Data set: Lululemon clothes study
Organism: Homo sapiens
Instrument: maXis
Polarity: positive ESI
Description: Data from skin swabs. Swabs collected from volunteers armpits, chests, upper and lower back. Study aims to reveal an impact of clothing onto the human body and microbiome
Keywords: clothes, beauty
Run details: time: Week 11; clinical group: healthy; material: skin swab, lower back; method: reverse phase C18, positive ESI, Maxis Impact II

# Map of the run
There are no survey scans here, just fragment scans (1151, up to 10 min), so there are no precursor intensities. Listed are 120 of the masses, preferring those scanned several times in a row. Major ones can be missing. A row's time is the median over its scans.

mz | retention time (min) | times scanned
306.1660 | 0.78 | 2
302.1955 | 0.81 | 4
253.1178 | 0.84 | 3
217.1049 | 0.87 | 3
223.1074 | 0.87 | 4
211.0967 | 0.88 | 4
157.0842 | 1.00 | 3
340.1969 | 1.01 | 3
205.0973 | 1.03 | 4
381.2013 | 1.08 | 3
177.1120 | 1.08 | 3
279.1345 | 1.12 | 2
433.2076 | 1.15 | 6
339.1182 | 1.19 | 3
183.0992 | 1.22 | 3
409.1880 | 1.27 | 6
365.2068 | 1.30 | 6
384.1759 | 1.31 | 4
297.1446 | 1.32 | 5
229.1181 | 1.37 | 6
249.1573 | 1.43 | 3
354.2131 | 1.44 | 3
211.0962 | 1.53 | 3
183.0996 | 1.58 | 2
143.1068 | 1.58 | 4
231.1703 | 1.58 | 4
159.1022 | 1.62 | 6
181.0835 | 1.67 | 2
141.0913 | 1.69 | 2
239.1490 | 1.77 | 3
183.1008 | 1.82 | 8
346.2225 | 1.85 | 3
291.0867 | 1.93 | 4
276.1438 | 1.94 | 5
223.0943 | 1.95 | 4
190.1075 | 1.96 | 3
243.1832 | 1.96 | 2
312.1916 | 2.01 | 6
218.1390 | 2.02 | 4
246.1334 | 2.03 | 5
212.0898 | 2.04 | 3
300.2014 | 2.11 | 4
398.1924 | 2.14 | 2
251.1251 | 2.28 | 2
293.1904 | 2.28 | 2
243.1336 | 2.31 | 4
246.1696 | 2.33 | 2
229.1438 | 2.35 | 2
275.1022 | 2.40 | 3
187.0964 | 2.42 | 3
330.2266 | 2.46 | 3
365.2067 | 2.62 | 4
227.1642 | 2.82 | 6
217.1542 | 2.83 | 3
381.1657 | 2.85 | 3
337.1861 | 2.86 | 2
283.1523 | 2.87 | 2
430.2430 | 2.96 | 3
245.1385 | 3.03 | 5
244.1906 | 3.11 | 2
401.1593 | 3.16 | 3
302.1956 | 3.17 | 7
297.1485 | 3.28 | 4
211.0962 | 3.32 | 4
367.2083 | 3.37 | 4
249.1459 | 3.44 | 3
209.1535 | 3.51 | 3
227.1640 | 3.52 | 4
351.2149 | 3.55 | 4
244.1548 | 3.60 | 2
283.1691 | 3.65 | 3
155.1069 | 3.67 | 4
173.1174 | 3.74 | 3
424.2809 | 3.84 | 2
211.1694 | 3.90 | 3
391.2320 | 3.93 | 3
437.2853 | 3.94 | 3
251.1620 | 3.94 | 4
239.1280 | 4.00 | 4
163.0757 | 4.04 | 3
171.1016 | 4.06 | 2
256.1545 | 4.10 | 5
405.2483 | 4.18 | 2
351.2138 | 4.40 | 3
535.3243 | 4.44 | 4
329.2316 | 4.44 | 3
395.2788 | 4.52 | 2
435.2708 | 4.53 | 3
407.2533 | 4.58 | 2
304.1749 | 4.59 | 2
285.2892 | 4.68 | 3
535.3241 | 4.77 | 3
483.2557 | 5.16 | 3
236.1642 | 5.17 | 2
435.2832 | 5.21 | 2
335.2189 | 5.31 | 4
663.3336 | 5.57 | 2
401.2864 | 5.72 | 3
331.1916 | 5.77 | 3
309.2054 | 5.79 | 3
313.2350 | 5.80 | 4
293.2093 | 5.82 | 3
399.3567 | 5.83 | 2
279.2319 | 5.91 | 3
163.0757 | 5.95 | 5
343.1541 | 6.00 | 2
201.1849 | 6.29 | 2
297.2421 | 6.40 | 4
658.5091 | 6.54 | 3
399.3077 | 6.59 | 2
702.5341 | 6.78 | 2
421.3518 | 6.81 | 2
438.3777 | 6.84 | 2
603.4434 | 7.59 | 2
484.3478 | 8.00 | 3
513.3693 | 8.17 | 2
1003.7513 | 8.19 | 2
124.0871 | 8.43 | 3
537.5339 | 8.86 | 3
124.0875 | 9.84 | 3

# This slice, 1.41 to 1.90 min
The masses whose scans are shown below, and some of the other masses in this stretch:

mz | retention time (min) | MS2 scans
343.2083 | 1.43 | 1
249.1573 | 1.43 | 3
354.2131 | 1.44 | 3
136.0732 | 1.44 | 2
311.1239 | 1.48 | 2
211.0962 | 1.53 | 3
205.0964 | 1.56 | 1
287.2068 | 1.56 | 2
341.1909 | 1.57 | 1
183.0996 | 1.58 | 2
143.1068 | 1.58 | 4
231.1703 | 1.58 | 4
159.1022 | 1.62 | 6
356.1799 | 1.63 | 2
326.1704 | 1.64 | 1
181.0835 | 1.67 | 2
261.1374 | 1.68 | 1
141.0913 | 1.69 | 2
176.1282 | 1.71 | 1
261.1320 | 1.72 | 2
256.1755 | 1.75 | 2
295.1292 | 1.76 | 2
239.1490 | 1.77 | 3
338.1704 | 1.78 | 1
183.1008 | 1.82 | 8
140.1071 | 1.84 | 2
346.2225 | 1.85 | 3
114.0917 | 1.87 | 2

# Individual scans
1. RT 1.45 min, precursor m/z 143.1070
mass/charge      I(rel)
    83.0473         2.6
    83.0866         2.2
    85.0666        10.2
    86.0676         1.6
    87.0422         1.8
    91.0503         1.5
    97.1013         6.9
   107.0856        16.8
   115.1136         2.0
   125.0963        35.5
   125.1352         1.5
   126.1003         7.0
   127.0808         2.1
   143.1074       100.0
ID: Ion C8H15O2+, likely [M+H]+ of C8H14O2; structure open.
Assigned peaks: 143.1074 = C8H15O2+ precursor; 125.0963 = C8H13O+; 115.1136 = C7H15O+; 107.0856 = C8H11+; 97.1013 = C7H13+; 85.0666 = C5H9O+; 83.0866 = C6H11+; 83.0473 = C5H7O+
Ranked candidates for C8H14O2 [M+H]+: CCCC1CCCC(=O)O1 (0.23); gamma-Octanolactone, CCCCC1CCC(=O)O1 (0.12); none of these (0.65)

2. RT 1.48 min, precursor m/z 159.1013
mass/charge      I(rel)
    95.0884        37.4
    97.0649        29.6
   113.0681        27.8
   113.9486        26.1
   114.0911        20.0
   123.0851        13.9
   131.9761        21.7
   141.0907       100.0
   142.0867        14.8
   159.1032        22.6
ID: Composition C8H15O3+; not identified further. A better scan would help confirm this.

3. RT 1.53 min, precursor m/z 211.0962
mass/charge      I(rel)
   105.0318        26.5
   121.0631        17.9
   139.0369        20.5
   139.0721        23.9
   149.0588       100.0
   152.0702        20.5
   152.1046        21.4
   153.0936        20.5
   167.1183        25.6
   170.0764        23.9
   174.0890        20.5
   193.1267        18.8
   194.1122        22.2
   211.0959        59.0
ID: Composition C11H15O4+; not identified further. A better scan would help confirm this.

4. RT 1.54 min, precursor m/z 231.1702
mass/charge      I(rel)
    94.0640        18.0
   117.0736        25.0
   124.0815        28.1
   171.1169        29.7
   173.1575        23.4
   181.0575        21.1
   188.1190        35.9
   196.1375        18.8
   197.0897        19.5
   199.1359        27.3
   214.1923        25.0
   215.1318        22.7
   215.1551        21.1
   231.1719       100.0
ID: Best ion formula, uncertain: C11H23N2O3+. A better scan would help confirm this. Much of the strong signal is not assigned to this ion.

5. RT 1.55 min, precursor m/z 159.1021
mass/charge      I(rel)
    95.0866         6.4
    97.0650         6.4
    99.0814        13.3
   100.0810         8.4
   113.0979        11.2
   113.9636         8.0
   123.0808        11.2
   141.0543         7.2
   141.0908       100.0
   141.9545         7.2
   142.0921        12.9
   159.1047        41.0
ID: Ion C8H15O3+, likely [M+H]+ of C8H14O3; structure open.
Assigned peaks: 141.0908 = C8H13O2+; 123.0808 = C8H11O+; 113.0979 = C7H13O+; 99.0814 = C6H11O+; 97.0650 = C6H9O+; 95.0866 = C7H11+

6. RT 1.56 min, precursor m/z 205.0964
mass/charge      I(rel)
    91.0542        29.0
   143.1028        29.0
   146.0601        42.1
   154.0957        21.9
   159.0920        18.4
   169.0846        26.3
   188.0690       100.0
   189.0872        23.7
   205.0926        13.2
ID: Ion C11H13N2O2+, likely [M+H]+ of C11H12N2O2; structure open.
Assigned peaks: 188.0690 = C11H10NO2+; 159.0920 = C10H11N2+; 146.0601 = C9H8NO+; 91.0542 = C7H7+
Ranked candidates for C11H12N2O2 [M+H]+: 2-(1H-indol-3-ylmethylamino)acetic acid, O=C(O)CNCc1c[nH]c2ccccc12 (0.23); Tryptophan, NC(Cc1c[nH]c2ccccc12)C(=O)O (0.08); none of these (0.69)

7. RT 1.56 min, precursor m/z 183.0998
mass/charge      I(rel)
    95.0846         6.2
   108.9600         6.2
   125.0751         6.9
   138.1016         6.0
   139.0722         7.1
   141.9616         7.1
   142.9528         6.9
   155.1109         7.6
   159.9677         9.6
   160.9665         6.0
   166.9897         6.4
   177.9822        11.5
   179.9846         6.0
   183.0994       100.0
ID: Best ion formula, uncertain: C8H16NaO3+. A better scan would help confirm this.

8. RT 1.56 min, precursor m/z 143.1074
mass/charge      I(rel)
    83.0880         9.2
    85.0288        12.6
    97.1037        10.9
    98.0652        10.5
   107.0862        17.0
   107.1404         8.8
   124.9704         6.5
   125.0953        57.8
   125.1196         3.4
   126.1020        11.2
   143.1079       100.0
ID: Ion C8H15O2+, likely [M+H]+ of C8H14O2; structure open. A better scan would help confirm this.
Assigned peaks: 143.1079 = C8H15O2+ precursor; 125.0953 = C8H13O+; 107.0862 = C8H11+; 85.0288 = C4H5O2+
Ranked candidates for C8H14O2 [M+H]+: CCCC1CCCC(=O)O1 (0.30); 6,7-dimethyloxepan-2-one, CC1CCCC(=O)OC1C (0.07); 4-butyloxolan-2-one, CCCCC1COC(=O)C1 (0.07); gamma-Octanolactone, CCCCC1CCC(=O)O1 (0.05); none of these (0.51)

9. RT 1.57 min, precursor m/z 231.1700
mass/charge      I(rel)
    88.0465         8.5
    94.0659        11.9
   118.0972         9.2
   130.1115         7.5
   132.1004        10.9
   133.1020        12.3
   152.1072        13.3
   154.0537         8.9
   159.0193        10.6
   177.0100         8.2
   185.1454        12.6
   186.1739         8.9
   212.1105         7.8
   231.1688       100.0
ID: Best ion formula, uncertain: C11H23N2O3+. A better scan would help confirm this.

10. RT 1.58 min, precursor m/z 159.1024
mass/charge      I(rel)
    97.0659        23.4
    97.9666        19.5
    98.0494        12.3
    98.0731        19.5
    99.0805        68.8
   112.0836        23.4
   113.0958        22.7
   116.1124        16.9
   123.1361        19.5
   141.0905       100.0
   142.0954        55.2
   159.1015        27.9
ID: Ion C8H15O3+, likely [M+H]+ of C8H14O3; structure open.
Assigned peaks: 159.1015 = C8H15O3+ precursor; 141.0905 = C8H13O2+; 113.0958 = C7H13O+; 99.0805 = C6H11O+; 97.0659 = C6H9O+

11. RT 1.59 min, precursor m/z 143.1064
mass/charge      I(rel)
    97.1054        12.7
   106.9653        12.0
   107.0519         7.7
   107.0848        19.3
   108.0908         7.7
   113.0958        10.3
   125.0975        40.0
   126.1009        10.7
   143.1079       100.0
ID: Ion C8H15O2+, likely [M+H]+ of C8H14O2; structure open.
Assigned peaks: 143.1079 = C8H15O2+ precursor; 125.0975 = C8H13O+; 113.0958 = C7H13O+; 107.0848 = C8H11+
Ranked candidates for C8H14O2 [M+H]+: CCCC1CCCC(=O)O1 (0.21); 2-hydroxy-2,5,5-trimethylcyclopentan-1-one, CC1(C)CCC(C)(O)C1=O (0.04); gamma-Octanolactone, CCCCC1CCC(=O)O1 (0.03); 3,6-Octanedione, CCC(=O)CCC(=O)CC (0.03); none of these (0.69)

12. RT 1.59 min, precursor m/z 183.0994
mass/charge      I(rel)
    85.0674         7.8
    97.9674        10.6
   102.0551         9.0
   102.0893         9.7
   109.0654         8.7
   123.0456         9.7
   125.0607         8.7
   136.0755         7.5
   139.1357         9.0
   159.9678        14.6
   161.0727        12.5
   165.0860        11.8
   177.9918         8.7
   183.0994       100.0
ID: Best ion formula, uncertain: C8H16NaO3+. A better scan would help confirm this.

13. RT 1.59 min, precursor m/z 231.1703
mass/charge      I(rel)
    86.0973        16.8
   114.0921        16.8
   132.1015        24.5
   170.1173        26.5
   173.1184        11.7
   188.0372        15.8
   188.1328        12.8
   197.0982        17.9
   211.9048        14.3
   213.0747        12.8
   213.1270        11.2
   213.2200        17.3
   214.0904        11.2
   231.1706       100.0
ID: Best ion formula, uncertain: C11H23N2O3+. A better scan would help confirm this.

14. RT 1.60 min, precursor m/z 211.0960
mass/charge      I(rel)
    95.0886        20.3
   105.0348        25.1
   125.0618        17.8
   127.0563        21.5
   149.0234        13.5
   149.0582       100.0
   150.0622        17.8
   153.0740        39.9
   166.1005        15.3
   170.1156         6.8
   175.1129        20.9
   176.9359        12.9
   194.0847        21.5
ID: Best ion formula, uncertain: C11H15O4+.

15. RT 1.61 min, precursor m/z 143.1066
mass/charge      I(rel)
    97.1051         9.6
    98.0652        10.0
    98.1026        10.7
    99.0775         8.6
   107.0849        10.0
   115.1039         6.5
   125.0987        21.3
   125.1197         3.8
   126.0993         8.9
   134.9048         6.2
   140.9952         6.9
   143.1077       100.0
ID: Composition C8H15O2+; not identified further.

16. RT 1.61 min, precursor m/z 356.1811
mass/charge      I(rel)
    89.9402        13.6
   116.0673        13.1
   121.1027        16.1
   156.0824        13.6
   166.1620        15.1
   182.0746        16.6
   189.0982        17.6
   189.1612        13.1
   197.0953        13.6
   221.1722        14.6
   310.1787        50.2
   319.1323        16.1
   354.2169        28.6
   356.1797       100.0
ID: Mass differences fit CH2O2 to 310.1787. By mass alone: 121.1027 C9H13+.

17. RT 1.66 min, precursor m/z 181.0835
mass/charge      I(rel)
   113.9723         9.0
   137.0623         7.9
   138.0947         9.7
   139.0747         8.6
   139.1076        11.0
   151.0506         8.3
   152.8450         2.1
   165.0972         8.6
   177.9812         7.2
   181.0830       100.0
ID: Appears at about the same time as scan 5, and together they fit one molecule, C8H14O3, as [M+H]+ there and [M+Na]+ here. That would make the ion C8H14NaO3+.

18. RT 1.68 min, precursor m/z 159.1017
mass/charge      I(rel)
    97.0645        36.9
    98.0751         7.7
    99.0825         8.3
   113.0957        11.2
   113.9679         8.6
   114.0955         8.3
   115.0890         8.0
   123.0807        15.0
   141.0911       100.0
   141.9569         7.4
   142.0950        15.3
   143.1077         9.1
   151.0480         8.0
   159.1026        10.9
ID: Ion C8H15O3+, likely [M+H]+ of C8H14O3; structure open.
Assigned peaks: 159.1026 = C8H15O3+ precursor; 141.0911 = C8H13O2+; 123.0807 = C8H11O+; 113.0957 = C7H13O+; 97.0645 = C6H9O+
Ranked candidates for C8H14O3 [M+H]+: 7-keto-n-caprylic acid, CC(=O)CCCCCC(=O)O (0.10); none of these (0.90)

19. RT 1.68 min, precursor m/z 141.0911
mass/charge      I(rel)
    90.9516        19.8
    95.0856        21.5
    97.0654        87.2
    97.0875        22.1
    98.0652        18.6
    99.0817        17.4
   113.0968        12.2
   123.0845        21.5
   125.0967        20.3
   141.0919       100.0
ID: Comes out with scan 5, and together they fit one molecule, C8H14O3, as [M+H]+ there and [M+H-H2O]+ here. That would make the ion C8H13O2+.
Assigned peaks: 141.0919 = C8H13O2+ precursor; 113.0968 = C7H13O+; 99.0817 = C6H11O+; 97.0654 = C6H9O+; 95.0856 = C7H11+

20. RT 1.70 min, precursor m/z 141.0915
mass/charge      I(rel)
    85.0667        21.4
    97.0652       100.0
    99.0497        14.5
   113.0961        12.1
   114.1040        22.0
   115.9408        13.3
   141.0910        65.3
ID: Comes out with scan 5, and together they fit one molecule, C8H14O3, as [M+H]+ there and [M+H-H2O]+ here. The ion is then C8H13O2+.
Assigned peaks: 141.0910 = C8H13O2+ precursor; 113.0961 = C7H13O+; 97.0652 = C6H9O+; 85.0667 = C5H9O+

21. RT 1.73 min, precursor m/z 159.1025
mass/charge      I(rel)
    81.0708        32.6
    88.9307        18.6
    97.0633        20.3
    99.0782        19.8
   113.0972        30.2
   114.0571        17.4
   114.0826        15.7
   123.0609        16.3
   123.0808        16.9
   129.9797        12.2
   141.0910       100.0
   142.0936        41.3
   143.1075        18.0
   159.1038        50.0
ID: Mass differences fit H2O to 141.0910, 2 H2O to 123.0808, CH2O2 to 113.0972. By mass alone: 81.0708 C6H9+.

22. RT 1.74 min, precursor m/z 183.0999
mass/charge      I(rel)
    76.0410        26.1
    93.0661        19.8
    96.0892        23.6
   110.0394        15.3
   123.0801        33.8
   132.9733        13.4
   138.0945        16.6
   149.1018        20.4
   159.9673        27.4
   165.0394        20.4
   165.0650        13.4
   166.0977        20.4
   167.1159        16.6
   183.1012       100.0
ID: Best ion formula, uncertain: C10H15O3+. A better scan would help confirm this. Much of the strong signal is not assigned to this ion.

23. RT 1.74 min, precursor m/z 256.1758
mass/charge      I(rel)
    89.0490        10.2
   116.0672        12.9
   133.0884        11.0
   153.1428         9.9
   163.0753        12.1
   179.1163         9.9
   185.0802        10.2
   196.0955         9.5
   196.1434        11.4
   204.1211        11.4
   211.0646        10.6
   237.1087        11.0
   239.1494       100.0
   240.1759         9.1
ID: Mass differences fit NH3 to 239.1494.

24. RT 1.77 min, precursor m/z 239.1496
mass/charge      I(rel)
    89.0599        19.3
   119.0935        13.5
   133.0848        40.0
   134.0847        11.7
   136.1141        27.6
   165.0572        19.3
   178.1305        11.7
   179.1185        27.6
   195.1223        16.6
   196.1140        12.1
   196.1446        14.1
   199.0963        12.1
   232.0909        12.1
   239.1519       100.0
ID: Best ion formula, uncertain: C10H23O6+. The call may need more than this one scan.

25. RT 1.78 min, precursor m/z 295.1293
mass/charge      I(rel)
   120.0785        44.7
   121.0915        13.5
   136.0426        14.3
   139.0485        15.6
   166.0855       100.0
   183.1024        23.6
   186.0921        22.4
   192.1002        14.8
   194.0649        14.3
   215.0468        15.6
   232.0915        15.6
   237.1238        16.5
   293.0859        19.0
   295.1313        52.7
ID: Tentatively Glutamylphenylalanine, NC(CCC(=O)NC(Cc1ccccc1)C(=O)O)C(=O)O (C14H18N2O5, [M+H]+). Class: Carboxylic acids and derivatives.
Assigned peaks: 295.1313 = C14H19N2O5+ precursor; 237.1238 = C12H17N2O3+; 215.0468 = C11H7N2O3+; 192.1002 = C11H14NO2+; 186.0921 = C12H12NO+; 183.1024 = C10H15O3+; 166.0855 = C9H12NO2+; 139.0485 = C6H7N2O2+
Ranked candidates for C14H18N2O5 [M+H]+: Glutamylphenylalanine, NC(CCC(=O)NC(Cc1ccccc1)C(=O)O)C(=O)O (0.56); CC(=O)NC(CO)C(=O)NC(Cc1ccccc1)C(=O)O (0.08); 4-amino-4-[(1-carboxy-2-phenylethyl)carbamoyl]butanoic acid, NC(CCC(=O)O)C(=O)NC(Cc1ccccc1)C(=O)O (0.07); none of these (0.29)

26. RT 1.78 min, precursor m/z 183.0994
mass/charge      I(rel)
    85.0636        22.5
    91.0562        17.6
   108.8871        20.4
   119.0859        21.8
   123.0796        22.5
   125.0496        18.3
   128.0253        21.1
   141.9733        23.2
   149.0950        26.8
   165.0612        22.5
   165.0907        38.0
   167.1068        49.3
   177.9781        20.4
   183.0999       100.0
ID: Composition C10H15O3+; not identified further. A better scan would help confirm this.

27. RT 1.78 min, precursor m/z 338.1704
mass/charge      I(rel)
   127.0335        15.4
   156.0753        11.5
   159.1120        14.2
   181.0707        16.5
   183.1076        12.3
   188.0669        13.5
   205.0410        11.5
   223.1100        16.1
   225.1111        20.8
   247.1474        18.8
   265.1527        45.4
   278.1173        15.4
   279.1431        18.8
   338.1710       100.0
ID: Unknown.

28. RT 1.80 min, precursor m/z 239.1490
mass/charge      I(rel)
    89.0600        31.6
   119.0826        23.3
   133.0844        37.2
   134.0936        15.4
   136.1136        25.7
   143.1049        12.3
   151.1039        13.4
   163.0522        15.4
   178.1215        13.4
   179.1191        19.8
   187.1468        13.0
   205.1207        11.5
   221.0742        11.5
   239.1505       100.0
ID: By mass alone: 136.1136 C9H14N+, 89.0600 C4H9O2+. Often a marker: 89.0600 (polyethylene glycol unit); isomers are possible.

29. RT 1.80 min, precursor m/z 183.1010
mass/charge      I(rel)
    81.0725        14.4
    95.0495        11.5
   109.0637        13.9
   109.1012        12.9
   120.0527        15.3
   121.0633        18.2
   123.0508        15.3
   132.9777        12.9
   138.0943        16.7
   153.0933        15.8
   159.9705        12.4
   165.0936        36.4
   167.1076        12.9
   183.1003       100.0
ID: Best ion formula, uncertain: C10H15O3+.

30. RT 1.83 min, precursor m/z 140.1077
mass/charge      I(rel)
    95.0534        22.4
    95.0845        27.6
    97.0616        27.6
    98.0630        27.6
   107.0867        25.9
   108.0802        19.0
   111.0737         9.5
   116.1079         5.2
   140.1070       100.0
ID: Best ion formula, uncertain: C8H14NO+.

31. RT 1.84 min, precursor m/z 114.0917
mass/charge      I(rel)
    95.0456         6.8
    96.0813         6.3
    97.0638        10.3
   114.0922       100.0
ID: Tentatively Caprolactam, OC1=NCCCCC1 (C6H11NO, [M+H]+).
Assigned peaks: 114.0922 = C6H12NO+ precursor; 97.0638 = C6H9O+; 96.0813 = C6H10N+
Ranked candidates for C6H11NO [M+H]+: Caprolactam, OC1=NCCCCC1 (0.55); Cyclohexanone oxime, ON=C1CCCCC1 (0.05); 4-iminocyclohexan-1-ol, N=C1CCC(O)CC1 (0.04); none of these (0.36)

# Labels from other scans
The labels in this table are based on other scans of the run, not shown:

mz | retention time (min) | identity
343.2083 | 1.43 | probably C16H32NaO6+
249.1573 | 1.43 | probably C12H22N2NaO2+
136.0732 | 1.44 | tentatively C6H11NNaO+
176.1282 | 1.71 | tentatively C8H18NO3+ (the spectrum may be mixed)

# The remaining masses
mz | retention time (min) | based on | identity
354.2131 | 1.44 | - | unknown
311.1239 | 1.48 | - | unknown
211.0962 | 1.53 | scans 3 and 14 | probably C11H15O4+
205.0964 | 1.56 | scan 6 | probably C11H12N2O2 [M+H]+
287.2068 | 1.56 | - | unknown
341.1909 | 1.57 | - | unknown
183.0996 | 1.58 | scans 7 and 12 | tentatively C8H16NaO3+
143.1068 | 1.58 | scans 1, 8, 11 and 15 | probably C8H14O2 [M+H]+
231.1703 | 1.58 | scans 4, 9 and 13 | tentatively C11H23N2O3+ (the spectrum may be mixed)
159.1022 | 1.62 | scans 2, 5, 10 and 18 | probably C8H14O3 [M+H]+
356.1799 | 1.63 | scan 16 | unknown
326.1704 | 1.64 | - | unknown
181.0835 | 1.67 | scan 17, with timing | probably [M+Na]+ of the molecule that gives 159.1022 (C8H14O3)
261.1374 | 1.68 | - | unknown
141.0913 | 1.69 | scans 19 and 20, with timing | probably [M+H-H2O]+ of the molecule that gives 159.1022 (C8H14O3)
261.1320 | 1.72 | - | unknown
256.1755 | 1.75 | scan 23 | unknown
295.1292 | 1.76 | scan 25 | tentatively Glutamylphenylalanine, C14H18N2O5 [M+H]+
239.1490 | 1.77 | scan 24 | tentatively C10H23O6+
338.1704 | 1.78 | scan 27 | unknown
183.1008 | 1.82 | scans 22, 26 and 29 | tentatively C10H15O3+ (the spectrum may be mixed)
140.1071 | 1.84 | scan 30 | tentatively C8H14NO+
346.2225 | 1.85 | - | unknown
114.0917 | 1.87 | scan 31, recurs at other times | tentatively Caprolactam, C6H11NO [M+H]+, usually a lab contaminant (perhaps background, or a peak's tail)

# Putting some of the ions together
- At 1.62 min, 3 masses probably come from one molecule, C8H14O3: 159.1022 [M+H]+, 181.0835 [M+Na]+ and 141.0913 [M+H-H2O]+.